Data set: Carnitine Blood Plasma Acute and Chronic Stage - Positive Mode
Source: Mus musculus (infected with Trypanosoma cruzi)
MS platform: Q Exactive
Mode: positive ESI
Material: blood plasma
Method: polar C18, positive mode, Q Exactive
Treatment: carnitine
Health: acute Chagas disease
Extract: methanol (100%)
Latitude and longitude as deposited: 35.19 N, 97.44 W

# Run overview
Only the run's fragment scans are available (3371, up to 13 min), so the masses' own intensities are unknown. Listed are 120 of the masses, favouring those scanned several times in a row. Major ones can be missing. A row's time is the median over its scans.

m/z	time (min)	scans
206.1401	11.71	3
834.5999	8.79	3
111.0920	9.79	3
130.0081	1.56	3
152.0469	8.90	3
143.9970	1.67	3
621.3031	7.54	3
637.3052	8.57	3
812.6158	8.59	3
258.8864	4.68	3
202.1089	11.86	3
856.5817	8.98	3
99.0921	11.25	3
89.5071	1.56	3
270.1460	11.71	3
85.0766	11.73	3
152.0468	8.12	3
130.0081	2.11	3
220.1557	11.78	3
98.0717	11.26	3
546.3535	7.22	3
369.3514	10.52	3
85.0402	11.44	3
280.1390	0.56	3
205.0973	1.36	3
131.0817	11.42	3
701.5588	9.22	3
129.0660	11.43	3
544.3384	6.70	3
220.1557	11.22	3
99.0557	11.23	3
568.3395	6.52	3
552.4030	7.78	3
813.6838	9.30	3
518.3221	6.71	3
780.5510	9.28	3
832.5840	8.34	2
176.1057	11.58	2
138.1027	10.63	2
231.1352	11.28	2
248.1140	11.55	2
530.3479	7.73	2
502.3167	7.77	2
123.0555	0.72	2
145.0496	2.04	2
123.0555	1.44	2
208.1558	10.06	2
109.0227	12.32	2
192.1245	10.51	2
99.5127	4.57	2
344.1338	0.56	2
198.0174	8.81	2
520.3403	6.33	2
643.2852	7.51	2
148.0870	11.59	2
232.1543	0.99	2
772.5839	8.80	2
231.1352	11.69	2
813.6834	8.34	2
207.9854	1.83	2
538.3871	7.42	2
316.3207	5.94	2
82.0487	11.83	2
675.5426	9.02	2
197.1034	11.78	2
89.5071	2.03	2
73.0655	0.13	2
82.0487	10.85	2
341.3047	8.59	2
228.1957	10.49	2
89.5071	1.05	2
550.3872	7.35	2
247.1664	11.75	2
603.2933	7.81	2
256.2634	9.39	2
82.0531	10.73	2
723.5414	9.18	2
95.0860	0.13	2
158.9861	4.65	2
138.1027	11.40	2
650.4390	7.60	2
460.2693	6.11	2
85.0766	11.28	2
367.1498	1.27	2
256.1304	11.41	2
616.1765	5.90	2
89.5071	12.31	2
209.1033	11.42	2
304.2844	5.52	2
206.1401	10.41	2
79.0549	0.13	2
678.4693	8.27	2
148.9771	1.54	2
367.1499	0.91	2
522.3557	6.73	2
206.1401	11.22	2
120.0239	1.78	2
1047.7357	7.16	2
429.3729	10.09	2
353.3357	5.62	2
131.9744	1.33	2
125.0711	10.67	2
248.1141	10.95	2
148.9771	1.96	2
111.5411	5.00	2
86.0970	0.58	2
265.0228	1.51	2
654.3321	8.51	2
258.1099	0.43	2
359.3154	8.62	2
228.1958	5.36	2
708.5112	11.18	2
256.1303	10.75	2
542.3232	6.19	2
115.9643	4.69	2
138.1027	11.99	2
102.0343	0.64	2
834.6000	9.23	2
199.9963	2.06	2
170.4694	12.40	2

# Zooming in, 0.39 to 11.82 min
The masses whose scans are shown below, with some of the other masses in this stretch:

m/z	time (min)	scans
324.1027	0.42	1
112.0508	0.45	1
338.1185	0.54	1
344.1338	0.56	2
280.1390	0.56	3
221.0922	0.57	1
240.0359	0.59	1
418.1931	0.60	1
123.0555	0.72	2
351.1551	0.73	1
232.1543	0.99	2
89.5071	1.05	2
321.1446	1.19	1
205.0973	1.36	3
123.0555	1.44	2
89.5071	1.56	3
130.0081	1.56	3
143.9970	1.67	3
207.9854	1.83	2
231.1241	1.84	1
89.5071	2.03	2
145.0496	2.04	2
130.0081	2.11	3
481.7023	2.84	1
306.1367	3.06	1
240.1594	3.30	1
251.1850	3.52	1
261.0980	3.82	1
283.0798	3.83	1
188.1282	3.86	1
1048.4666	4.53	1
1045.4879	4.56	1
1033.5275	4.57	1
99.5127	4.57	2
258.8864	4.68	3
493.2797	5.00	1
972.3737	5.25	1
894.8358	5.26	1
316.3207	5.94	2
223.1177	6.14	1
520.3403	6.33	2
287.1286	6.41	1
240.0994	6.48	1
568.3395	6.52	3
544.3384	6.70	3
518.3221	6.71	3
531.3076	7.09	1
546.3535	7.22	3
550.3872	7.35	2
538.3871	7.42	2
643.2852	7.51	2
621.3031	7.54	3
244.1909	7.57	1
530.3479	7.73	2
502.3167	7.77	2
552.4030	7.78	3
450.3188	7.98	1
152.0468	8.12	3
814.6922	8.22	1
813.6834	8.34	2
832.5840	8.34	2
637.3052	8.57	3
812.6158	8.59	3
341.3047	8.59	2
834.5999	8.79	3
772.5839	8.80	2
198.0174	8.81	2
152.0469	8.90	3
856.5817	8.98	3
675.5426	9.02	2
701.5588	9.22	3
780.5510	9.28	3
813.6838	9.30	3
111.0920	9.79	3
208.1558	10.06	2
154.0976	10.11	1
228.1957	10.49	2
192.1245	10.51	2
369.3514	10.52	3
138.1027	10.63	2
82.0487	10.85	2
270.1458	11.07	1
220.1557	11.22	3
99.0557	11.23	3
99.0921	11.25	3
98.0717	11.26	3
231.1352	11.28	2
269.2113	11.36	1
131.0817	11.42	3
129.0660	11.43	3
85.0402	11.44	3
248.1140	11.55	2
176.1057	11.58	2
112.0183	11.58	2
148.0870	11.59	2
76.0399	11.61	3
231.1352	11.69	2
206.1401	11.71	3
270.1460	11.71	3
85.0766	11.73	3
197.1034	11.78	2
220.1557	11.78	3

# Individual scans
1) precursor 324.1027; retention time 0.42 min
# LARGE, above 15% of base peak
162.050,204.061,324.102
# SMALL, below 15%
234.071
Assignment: Precursor loses C6H10O5 to 162.050. Ranked ion formulas (unconfirmed): C14H18N3O4S+, score 0.12.

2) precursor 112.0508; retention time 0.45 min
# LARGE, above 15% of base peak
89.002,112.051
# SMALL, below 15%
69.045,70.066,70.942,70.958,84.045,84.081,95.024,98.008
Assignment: Likely formula C4H5N3O ([M+H]+, ion C4H6N3O+).

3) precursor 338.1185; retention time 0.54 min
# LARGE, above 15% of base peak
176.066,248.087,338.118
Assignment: Precursor loses C6H10O5 to 176.066. Ranked ion formulas (unconfirmed): C13H25NO5PS+, score 0.10.

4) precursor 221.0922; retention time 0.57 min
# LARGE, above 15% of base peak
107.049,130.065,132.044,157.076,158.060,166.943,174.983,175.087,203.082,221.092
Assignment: Likely formula C11H12N2O3 ([M+H]+, ion C11H13N2O3+). Confidence 0.87.
Peak assignments:
221.092 C11H13N2O3+ (precursor)
203.082 C11H11N2O2+ (H2O lost)
175.087 C10H11N2O+ (CH2O2 lost)
158.060 C10H8NO+ (CH5NO2 lost)
157.076 C10H9N2+ (CH2O2 + H2O lost)
132.044 C8H6NO+ (C3H7NO2 lost)
130.065 C9H8N+ (C2H5NO3 lost)
107.049 C7H7O+ (C4H6N2O2 lost)
Structure candidates for C11H12N2O3 [M+H]+, most likely first:
Oxindolylalanine, NC(CC1C(=O)Nc2ccccc21)C(=O)O: 0.28
O=CC1CC2(O)c3ccccc3NC2(O)N1: 0.08
2-amino-3-(3-hydroxyindol-3-yl)propanoic acid, NC(CC1(O)C=Nc2ccccc21)C(=O)O: 0.06
not listed: 0.58

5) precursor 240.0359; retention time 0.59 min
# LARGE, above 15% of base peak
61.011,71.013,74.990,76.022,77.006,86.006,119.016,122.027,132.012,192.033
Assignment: Likely formula C7H13NO4S2 ([M+H]+, ion C7H14NO4S2+). Confidence 0.96. Likely class: Carboxylic acids and derivatives.
Peak assignments:
192.033 C6H10NO4S+ (CH4S lost)
132.012 C4H6NO2S+ (C3H8O2S lost)
122.027 C3H8NO2S+ (C4H6O2S lost)
119.016 C4H7O2S+ (C3H7NO2S lost)
86.006 C3H4NS+ (C4H10O4S lost)
77.006 C2H5OS+ (C5H9NO3S lost)
76.022 C2H6NS+ (C5H8O4S lost)
74.990 C2H3OS+ (C5H11NO3S lost)
71.013 C3H3O2+ (C4H11NO2S2 lost)
61.011 C2H5S+ (C5H9NO4S lost)
Structure candidates for C7H13NO4S2 [M+H]+, most likely first:
CSC(CC(=O)O)SCC(N)C(=O)O (in silico): 0.21
not listed: 0.79

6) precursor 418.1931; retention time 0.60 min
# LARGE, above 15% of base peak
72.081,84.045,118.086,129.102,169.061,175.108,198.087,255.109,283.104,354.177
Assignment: Likely formula C16H27N5O8 ([M+H]+, ion C16H28N5O8+). Confidence 0.99. Likely class: Polypeptides.
Peak assignments:
354.177 C15H24N5O5+ (CH2O2 + H2O lost)
283.104 C11H15N4O5+ (C5H13NO3 lost)
198.087 C8H12N3O3+
175.108 C7H15N2O3+
169.061 C7H9N2O3+
129.102 C6H13N2O+
118.086 C5H12NO2+
84.045 C4H6NO+
72.081 C4H10N+
Structure candidates for C16H27N5O8 [M+H]+, most likely first:
CC(C)C(NC(=O)CNC(=O)CNC(=O)CNC(=O)C(N)CCC(=O)O)C(=O)O (in silico): 0.21
not listed: 0.79

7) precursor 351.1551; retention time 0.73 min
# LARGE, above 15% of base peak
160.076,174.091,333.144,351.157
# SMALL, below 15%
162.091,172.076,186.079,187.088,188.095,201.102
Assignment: Ion formula probably C17H23N2O6+. Confidence 0.56.
Peak assignments:
351.157 C17H23N2O6+ (precursor)
333.144 C17H21N2O5+ (H2O lost)
201.102 C12H13N2O+ (C5H10O5 lost)
187.088 C11H11N2O+ (C6H12O5 lost)
174.091 C11H12NO+ (C6H11NO5 lost)
172.076 C11H10NO+ (C6H13NO5 lost)
162.091 C10H12NO+ (C7H11NO5 lost)
160.076 C10H10NO+ (C7H13NO5 lost)

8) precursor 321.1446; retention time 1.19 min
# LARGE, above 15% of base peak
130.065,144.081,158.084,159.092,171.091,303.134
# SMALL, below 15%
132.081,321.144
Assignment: Formula only (level 4): C16H20N2O5, [M+H]+.
Peak assignments:
321.144 C16H21N2O5+ (precursor)
303.134 C16H19N2O4+ (H2O lost)
159.092 C10H11N2+ (C6H10O5 lost)
158.084 C10H10N2+•
144.081 C10H10N+ (C6H11NO5 lost)
132.081 C9H10N+ (C7H11NO5 lost)
130.065 C9H8N+ (C7H13NO5 lost)

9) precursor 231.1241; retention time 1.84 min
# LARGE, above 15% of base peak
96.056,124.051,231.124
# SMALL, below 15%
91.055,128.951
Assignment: Likely formula C12H14N4O ([M+H]+, ion C12H15N4O+). Confidence 0.76.
Peak assignments:
231.124 C12H15N4O+ (precursor)
124.051 C5H6N3O+ (C7H9N lost)
96.056 C4H6N3+ (C8H9NO lost)
91.055 C7H7+ (C5H8N4O lost)
Structure candidates for C12H14N4O [M+H]+, most likely first:
2-(2-aminoimidazol-1-yl)-N-benzylacetamide, Nc1nccn1CC(=O)NCc1ccccc1: 0.15
not listed: 0.85

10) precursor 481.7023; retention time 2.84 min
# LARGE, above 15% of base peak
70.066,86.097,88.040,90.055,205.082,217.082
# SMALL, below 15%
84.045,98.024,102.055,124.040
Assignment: Small ions: 124.040 C6H6NO2+, 102.055 C4H8NO2+, 98.024 C4H4NO2+, 90.055 C3H8NO2+, 88.040 C3H6NO2+, 86.097 C5H12N+, 84.045 C4H6NO+, 70.066 C4H8N+. Possible markers: 86.097 (leucine or isoleucine immonium), 70.066 (proline immonium).

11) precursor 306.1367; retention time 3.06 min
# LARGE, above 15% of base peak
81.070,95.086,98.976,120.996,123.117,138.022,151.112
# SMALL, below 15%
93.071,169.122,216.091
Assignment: Composition C13H24NO5S+; not identified further. Confidence 0.97.
Peak assignments:
169.122 C10H17O2+ (C3H7NO3S lost)
151.112 C10H15O+ (C3H9NO4S lost)
138.022 C3H8NO3S+ (C10H16O2 lost)
123.117 C9H15+ (C4H9NO5S lost)
120.996 C3H5O3S+ (C10H19NO2 lost)
98.976 H3O4S+
95.086 C7H11+
93.071 C7H9+
81.070 C6H9+

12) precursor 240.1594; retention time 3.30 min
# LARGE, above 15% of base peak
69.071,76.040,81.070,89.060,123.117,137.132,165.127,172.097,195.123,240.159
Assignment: Likely formula C13H21NO3 ([M+H]+, ion C13H22NO3+). Confidence 0.80. Likely class: Carboxylic acids and derivatives.
Peak assignments:
240.159 C13H22NO3+ (precursor)
172.097 C8H14NO3+ (C5H8 lost)
165.127 C11H17O+ (C2H5NO2 lost)
137.132 C10H17+ (C3H5NO3 lost)
123.117 C9H15+ (C4H7NO3 lost)
81.070 C6H9+ (C7H13NO3 lost)
76.040 C2H6NO2+ (C11H16O lost)
69.071 C5H9+ (C8H13NO3 lost)
Structure candidates for C13H21NO3 [M+H]+, most likely first:
CC(C)=CCCC(C)=CCC(=O)NCC(=O)O (in silico): 0.18
not listed: 0.82

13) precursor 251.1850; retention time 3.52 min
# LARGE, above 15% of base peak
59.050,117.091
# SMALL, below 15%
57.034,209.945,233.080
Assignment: [M+H]+ of C12H26O5; best candidate, uncertain: Tetrapropylene glycol, CC(O)COC(C)COC(C)COC(C)CO. Confidence 0.51. Likely class: Organooxygen compounds.
Peak assignments:
117.091 C6H13O2+ (C6H14O3 lost)
59.050 C3H7O+ (C9H20O4 lost)
57.034 C3H5O+
Structure candidates for C12H26O5 [M+H]+, most likely first:
Tetrapropylene glycol, CC(O)COC(C)COC(C)COC(C)CO: 0.51
CC(O)COCC(C)OC(C)COCC(C)O: 0.07
1-[2-[2-(2-hydroxypropoxy)propoxy]propoxy]propan-2-ol, CC(O)COCC(C)OCC(C)OCC(C)O: 0.06
3-[3-[3-(3-hydroxypropoxy)propoxy]propoxy]propan-1-ol, OCCCOCCCOCCCOCCCO: 0.04
not listed: 0.32

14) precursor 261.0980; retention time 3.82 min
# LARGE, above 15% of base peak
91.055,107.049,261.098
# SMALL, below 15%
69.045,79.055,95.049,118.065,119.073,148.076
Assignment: [M+H]+, C12H12N4O3, O=C(Cn1ccnc1[N+](=O)[O-])NCc1ccccc1, Benznidazole [level 2]. Class: Organic 1,3-dipolar compounds > Allyl-type 1,3-dipolar organic compounds.
Peak assignments:
261.098 C12H13N4O3+ (precursor)
148.076 C9H10NO+ (*CC(=O)NCc1ccccc1)
118.065 C8H8N+ (C4H5N3O3 lost)
107.049 C7H7O+ (C5H6N4O2 lost)
95.049 C6H7O+ (C6H6N4O2 lost)
91.055 C7H7+ benzyl/tropylium
79.055 C6H7+ (*c1ccccc1)
69.045 C3H5N2+ (C9H8N2O3 lost)

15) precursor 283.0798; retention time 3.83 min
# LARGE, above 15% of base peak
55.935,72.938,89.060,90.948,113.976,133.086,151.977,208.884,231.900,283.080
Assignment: Appears at about the same time as scan 14, and together they fit one molecule, C12H12N4O3, as [M+H]+ there and [M+Na]+ here. That would make the ion C12H12N4NaO3+.

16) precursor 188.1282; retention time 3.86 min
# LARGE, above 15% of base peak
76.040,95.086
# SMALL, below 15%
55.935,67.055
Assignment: Likely formula C9H17NO3 ([M+H]+, ion C9H18NO3+). Confidence 0.98. Likely class: Carboxylic acids and derivatives.
Peak assignments:
95.086 C7H11+ (C2H7NO3 lost)
76.040 C2H6NO2+ (C7H12O lost)
67.055 C5H7+ (C4H11NO3 lost)
Structure candidates for C9H17NO3 [M+H]+, most likely first:
N-Heptanoylglycine, CCCCCCC(=O)NCC(=O)O: 0.09
4-methylhexanoylglycine, CCC(C)CCC(=O)NCC(=O)O: 0.07
not listed: 0.84

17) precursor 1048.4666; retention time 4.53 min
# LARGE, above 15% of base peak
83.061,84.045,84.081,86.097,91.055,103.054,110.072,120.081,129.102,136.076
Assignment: Small ions: 136.076 C8H10NO+, 120.081 C8H10N+, 110.072 C5H8N3+, 103.054 C8H7+, 91.055 C7H7+, 86.097 C5H12N+, 84.081 C5H10N+, 84.045 C4H6NO+, 83.061 C4H7N2+. Possible markers: 136.076 (tyrosine immonium), 120.081 (phenylalanine immonium), 110.072 (histidine immonium).

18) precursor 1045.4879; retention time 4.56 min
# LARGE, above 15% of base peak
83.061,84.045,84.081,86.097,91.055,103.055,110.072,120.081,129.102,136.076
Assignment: Small ions: 136.076 C8H10NO+, 129.102 C6H13N2O+, 120.081 C8H10N+, 110.072 C5H8N3+, 103.055 C8H7+, 91.055 C7H7+, 86.097 C5H12N+, 84.081 C5H10N+, 84.045 C4H6NO+, 83.061 C4H7N2+. Possible markers: 136.076 (tyrosine immonium), 120.081 (phenylalanine immonium), 110.072 (histidine immonium).

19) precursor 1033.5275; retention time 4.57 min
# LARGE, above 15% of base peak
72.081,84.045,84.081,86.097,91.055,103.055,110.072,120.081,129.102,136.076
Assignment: Small ions: 120.081 C8H10N+, 110.072 C5H8N3+, 103.055 C8H7+, 91.055 C7H7+, 86.097 C5H12N+, 84.081 C5H10N+, 84.045 C4H6NO+, 72.081 C4H10N+. Possible markers: 120.081 (phenylalanine immonium), 110.072 (histidine immonium), 91.055 (benzyl or tropylium).

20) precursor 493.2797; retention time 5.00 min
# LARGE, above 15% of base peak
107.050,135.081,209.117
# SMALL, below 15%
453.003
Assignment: Likely formula C27H40O8 ([M+H]+, ion C27H41O8+). Confidence 0.99. Likely class: Benzene and substituted derivatives.
Peak assignments:
209.117 C12H17O3+
135.081 C9H11O+
107.050 C7H7O+

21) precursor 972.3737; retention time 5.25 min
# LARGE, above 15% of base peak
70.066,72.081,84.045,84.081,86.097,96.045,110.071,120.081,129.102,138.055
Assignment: Small ions: 120.081 C8H10N+, 110.071 C5H8N3+, 96.045 C5H6NO+, 86.097 C5H12N+, 84.081 C5H10N+, 84.045 C4H6NO+, 72.081 C4H10N+, 70.066 C4H8N+. Possible markers: 120.081 (phenylalanine immonium), 110.071 (histidine immonium), 86.097 (leucine or isoleucine immonium).

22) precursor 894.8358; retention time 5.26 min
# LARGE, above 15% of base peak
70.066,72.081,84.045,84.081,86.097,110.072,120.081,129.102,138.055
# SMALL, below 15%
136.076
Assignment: Small ions: 138.055 C7H8NO2+, 120.081 C8H10N+, 110.072 C5H8N3+, 86.097 C5H12N+, 84.081 C5H10N+, 84.045 C4H6NO+, 72.081 C4H10N+, 70.066 C4H8N+. Possible markers: 120.081 (phenylalanine immonium), 110.072 (histidine immonium), 86.097 (leucine or isoleucine immonium).

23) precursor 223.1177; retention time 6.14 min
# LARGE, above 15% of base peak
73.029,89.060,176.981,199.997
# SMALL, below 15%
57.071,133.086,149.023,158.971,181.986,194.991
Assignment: Composition C9H19O6+; not identified further. Some main peaks are unassigned, so the spectrum may be mixed.

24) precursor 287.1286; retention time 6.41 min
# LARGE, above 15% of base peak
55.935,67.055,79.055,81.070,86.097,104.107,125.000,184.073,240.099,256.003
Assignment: Small ions: 104.107 C5H14NO+, 86.097 C5H12N+, 81.070 C6H9+, 79.055 C6H7+, 67.055 C5H7+. Possible markers: 104.107 (choline).

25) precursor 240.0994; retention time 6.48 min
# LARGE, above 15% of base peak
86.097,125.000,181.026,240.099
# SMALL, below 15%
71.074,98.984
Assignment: Tentatively C[N+](C)(C)CCOP(=O)(O)OCCC=O or a related isomer (C8H19NO5P, [M]+). Confidence 0.50. Likely class: Organic phosphoric acids and derivatives.
Peak assignments:
240.099 C8H19NO5P+ (precursor)
181.026 C5H10O5P+ (C3H9N lost)
125.000 C2H6O4P+ (C6H13NO lost)
98.984 H4O4P+ (C8H15NO lost)
86.097 C5H12N+ (C3H7O5P lost)

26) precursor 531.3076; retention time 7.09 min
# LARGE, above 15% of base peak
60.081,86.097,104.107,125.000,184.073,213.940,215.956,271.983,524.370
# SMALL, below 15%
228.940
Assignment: Small ions: 104.107 C5H14NO+, 86.097 C5H12N+, 60.081 C3H10N+. Possible markers: 104.107 (choline).

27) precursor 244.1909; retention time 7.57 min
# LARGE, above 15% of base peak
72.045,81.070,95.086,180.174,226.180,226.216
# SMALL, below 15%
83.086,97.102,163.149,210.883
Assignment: Likely formula C13H25NO3 ([M+H]+, ion C13H26NO3+). Confidence 0.85.
Peak assignments:
226.180 C13H24NO2+ (H2O lost)
180.174 C12H22N+ (CH2O2 + H2O lost)
163.149 C12H19+
97.102 C7H13+ (C6H13NO3 lost)
95.086 C7H11+ (C6H15NO3 lost)
83.086 C6H11+ (C7H15NO3 lost)
81.070 C6H9+ (C7H17NO3 lost)
72.045 C3H6NO+ (C10H20O2 lost)
Structure candidates for C13H25NO3 [M+H]+, most likely first:
CN(C)C(=O)CCCCCCCCCC(=O)O (in silico): 0.09
N-Undecanoylglycine, CCCCCCCCCCC(=O)NCC(=O)O: 0.04
12-formamidododecanoic acid, O=CNCCCCCCCCCCCC(=O)O: 0.04
12-(methylamino)-12-oxododecanoic acid, CNC(=O)CCCCCCCCCCC(=O)O: 0.03
not listed: 0.80

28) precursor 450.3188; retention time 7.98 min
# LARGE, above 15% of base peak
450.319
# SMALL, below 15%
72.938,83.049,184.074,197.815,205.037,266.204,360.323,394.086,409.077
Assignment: Small ions: 83.049 C5H7O+.

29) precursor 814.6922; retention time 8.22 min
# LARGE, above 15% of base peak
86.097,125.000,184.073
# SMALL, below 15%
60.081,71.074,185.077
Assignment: Lipid SM 42:2;O2 (C47H93N2O6P, [M+H]+); chains and positions are not fixed. The selected precursor is its M+1 isotope peak. Confidence 0.90.

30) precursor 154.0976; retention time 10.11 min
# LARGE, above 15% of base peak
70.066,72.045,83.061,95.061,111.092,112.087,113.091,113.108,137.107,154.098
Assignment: Likely formula C7H11N3O ([M+H]+, ion C7H12N3O+). Confidence 0.88.
Peak assignments:
154.098 C7H12N3O+ (precursor)
112.087 C5H10N3+ (C2H2O lost)
111.092 C6H11N2+ (HNCO lost)
95.061 C5H7N2+ (C2H5NO lost)
83.061 C4H7N2+ (C3H5NO lost)
72.045 C3H6NO+ (C4H6N2 lost)
70.066 C4H8N+ (C3H4N2O lost)
Structure candidates for C7H11N3O [M+H]+, most likely first:
N-Acetylhistamine, CC(=O)NCCc1c[nH]cn1: 0.37
not listed: 0.63

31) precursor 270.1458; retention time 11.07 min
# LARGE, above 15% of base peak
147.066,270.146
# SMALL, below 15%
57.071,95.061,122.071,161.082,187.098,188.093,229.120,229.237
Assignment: Ion formula probably C13H16N7+. A better scan would help confirm this. Confidence 0.66.
Peak assignments:
270.146 C13H16N7+ (precursor)
229.120 C11H13N6+ (C2H3N lost)
188.093 C9H10N5+ (C4H6N2 lost)
187.098 C10H11N4+ (C3H5N3 lost)
161.082 C8H9N4+ (C5H7N3 lost)
147.066 C7H7N4+ (C6H9N3 lost)
122.071 C6H8N3+ (C7H8N4 lost)
95.061 C5H7N2+ (C8H9N5 lost)
57.071 C4H9+

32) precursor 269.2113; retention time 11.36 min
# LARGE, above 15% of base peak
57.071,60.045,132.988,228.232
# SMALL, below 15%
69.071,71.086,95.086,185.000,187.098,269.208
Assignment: Ion formula probably C16H29O3+. A better scan would help confirm this. Some main peaks are unassigned, so the spectrum may be mixed.

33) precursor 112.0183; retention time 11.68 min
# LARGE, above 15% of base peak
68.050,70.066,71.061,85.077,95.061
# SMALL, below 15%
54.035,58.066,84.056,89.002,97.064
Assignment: No confident match or formula.

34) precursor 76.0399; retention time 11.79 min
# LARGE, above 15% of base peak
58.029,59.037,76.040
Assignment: Ion formula probably C2H6NO2+. Confidence 0.67.
Peak assignments:
76.040 C2H6NO2+ (precursor)
58.029 C2H4NO+ (H2O lost)
Structure candidates for C2H5NO2 [M+H]+, most likely first:
N,N-dihydroxyethenamine, C=CN(O)O: 0.11
Glycine, NCC(=O)O: 0.08
Nitroethane, CC[N+](=O)[O-]: 0.06
2-hydroxyacetamide, NC(=O)CO: 0.05
Acetohydroxamic acid, CC(=O)NO: 0.04
not listed: 0.66

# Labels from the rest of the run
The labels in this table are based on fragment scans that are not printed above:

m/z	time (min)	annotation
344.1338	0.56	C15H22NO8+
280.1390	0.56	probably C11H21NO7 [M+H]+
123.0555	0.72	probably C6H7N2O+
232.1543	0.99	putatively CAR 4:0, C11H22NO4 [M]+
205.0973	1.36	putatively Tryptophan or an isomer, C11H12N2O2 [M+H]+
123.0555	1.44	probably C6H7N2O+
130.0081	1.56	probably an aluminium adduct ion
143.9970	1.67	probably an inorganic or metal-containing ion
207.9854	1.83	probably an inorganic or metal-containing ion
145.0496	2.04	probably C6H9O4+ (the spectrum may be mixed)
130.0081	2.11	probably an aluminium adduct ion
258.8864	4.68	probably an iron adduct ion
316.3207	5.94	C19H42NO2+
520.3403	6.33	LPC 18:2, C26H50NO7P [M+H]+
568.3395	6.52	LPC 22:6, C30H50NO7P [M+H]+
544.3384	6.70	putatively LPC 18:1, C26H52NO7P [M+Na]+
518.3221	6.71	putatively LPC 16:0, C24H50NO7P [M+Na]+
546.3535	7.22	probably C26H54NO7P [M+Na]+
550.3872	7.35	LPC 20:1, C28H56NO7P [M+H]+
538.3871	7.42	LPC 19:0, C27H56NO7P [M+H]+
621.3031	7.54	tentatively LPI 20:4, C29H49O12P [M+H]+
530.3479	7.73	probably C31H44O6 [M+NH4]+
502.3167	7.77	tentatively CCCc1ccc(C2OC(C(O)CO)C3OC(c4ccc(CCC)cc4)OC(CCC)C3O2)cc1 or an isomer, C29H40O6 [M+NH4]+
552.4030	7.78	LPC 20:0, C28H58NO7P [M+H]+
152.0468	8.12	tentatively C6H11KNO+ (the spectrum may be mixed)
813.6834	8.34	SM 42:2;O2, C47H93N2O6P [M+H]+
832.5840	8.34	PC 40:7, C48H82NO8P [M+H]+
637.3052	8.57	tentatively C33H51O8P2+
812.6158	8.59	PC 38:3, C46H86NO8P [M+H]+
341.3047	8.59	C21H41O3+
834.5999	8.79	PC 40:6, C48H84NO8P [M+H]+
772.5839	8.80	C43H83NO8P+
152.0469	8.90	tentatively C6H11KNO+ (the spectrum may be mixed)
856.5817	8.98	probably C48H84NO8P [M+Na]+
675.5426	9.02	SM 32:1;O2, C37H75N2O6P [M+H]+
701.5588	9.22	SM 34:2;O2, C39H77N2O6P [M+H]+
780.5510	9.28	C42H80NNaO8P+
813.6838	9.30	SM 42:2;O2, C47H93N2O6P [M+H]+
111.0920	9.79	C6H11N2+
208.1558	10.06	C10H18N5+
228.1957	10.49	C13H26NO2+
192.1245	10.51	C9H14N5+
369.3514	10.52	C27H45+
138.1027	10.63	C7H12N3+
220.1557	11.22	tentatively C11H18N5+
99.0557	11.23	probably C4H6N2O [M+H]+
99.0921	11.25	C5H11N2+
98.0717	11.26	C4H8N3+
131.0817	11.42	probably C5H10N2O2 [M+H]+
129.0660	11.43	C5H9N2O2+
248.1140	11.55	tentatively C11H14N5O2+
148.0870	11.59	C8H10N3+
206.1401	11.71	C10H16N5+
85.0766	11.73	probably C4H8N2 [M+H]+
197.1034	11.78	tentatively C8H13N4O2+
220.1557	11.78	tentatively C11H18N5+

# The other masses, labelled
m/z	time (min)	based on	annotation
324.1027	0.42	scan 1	unknown
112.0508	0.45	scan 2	probably C4H5N3O [M+H]+
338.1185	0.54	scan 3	unknown
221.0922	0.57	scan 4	probably C11H12N2O3 [M+H]+
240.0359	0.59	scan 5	probably C7H13NO4S2 [M+H]+
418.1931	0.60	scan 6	probably C16H27N5O8 [M+H]+
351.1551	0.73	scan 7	tentatively C17H23N2O6+
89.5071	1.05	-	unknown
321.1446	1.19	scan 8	probably C16H20N2O5 [M+H]+
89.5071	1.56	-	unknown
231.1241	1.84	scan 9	probably C12H14N4O [M+H]+
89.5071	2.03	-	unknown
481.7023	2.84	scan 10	unknown
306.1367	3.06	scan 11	C13H24NO5S+
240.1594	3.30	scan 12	probably C13H21NO3 [M+H]+
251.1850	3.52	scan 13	tentatively Tetrapropylene glycol, C12H26O5 [M+H]+, usually a lab contaminant
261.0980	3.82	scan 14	putatively Benznidazole, C12H12N4O3 [M+H]+
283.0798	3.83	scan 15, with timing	probably [M+Na]+ of the molecule that gives 261.0980 (putatively Benznidazole)
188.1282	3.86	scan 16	probably C9H17NO3 [M+H]+
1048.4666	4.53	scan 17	unknown
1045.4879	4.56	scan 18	unknown
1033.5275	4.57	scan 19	unknown
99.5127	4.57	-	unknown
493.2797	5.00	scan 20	probably C27H40O8 [M+H]+
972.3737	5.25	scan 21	unknown
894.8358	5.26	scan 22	unknown
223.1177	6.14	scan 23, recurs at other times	probably C9H19O6+ (the spectrum may be mixed) (perhaps background, or a peak's tail)
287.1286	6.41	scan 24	unknown
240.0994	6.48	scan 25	tentatively C[N+](C)(C)CCOP(=O)(O)OCCC=O or an isomer, C8H19NO5P [M]+
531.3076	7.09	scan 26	unknown
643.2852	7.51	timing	probably [M+Na]+ of the molecule that gives 621.3031 (tentatively LPI 20:4)
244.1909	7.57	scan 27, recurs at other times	probably C13H25NO3 [M+H]+ (perhaps background, or a peak's tail)
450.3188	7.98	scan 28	unknown
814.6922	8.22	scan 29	perhaps an isotope peak of C47H94N2O6P+
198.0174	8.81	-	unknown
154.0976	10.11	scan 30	probably C7H11N3O [M+H]+
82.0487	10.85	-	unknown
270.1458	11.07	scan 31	tentatively C13H16N7+
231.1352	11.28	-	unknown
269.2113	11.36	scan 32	tentatively C16H29O3+ (the spectrum may be mixed)
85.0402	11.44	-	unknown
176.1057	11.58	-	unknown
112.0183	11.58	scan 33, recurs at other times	unknown (perhaps background, or a peak's tail)
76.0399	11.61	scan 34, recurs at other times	tentatively C2H6NO2+ (perhaps background, or a peak's tail)
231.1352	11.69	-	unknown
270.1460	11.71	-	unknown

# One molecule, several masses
- At 3.82 min, 2 masses probably come from one molecule, putatively Benznidazole (C12H12N4O3): 261.0980 [M+H]+ and 283.0798 [M+Na]+.
- At 7.54 min, 2 masses probably come from one molecule, tentatively LPI 20:4 (C29H49O12P): 621.3031 [M+H]+ and 643.2852 [M+Na]+.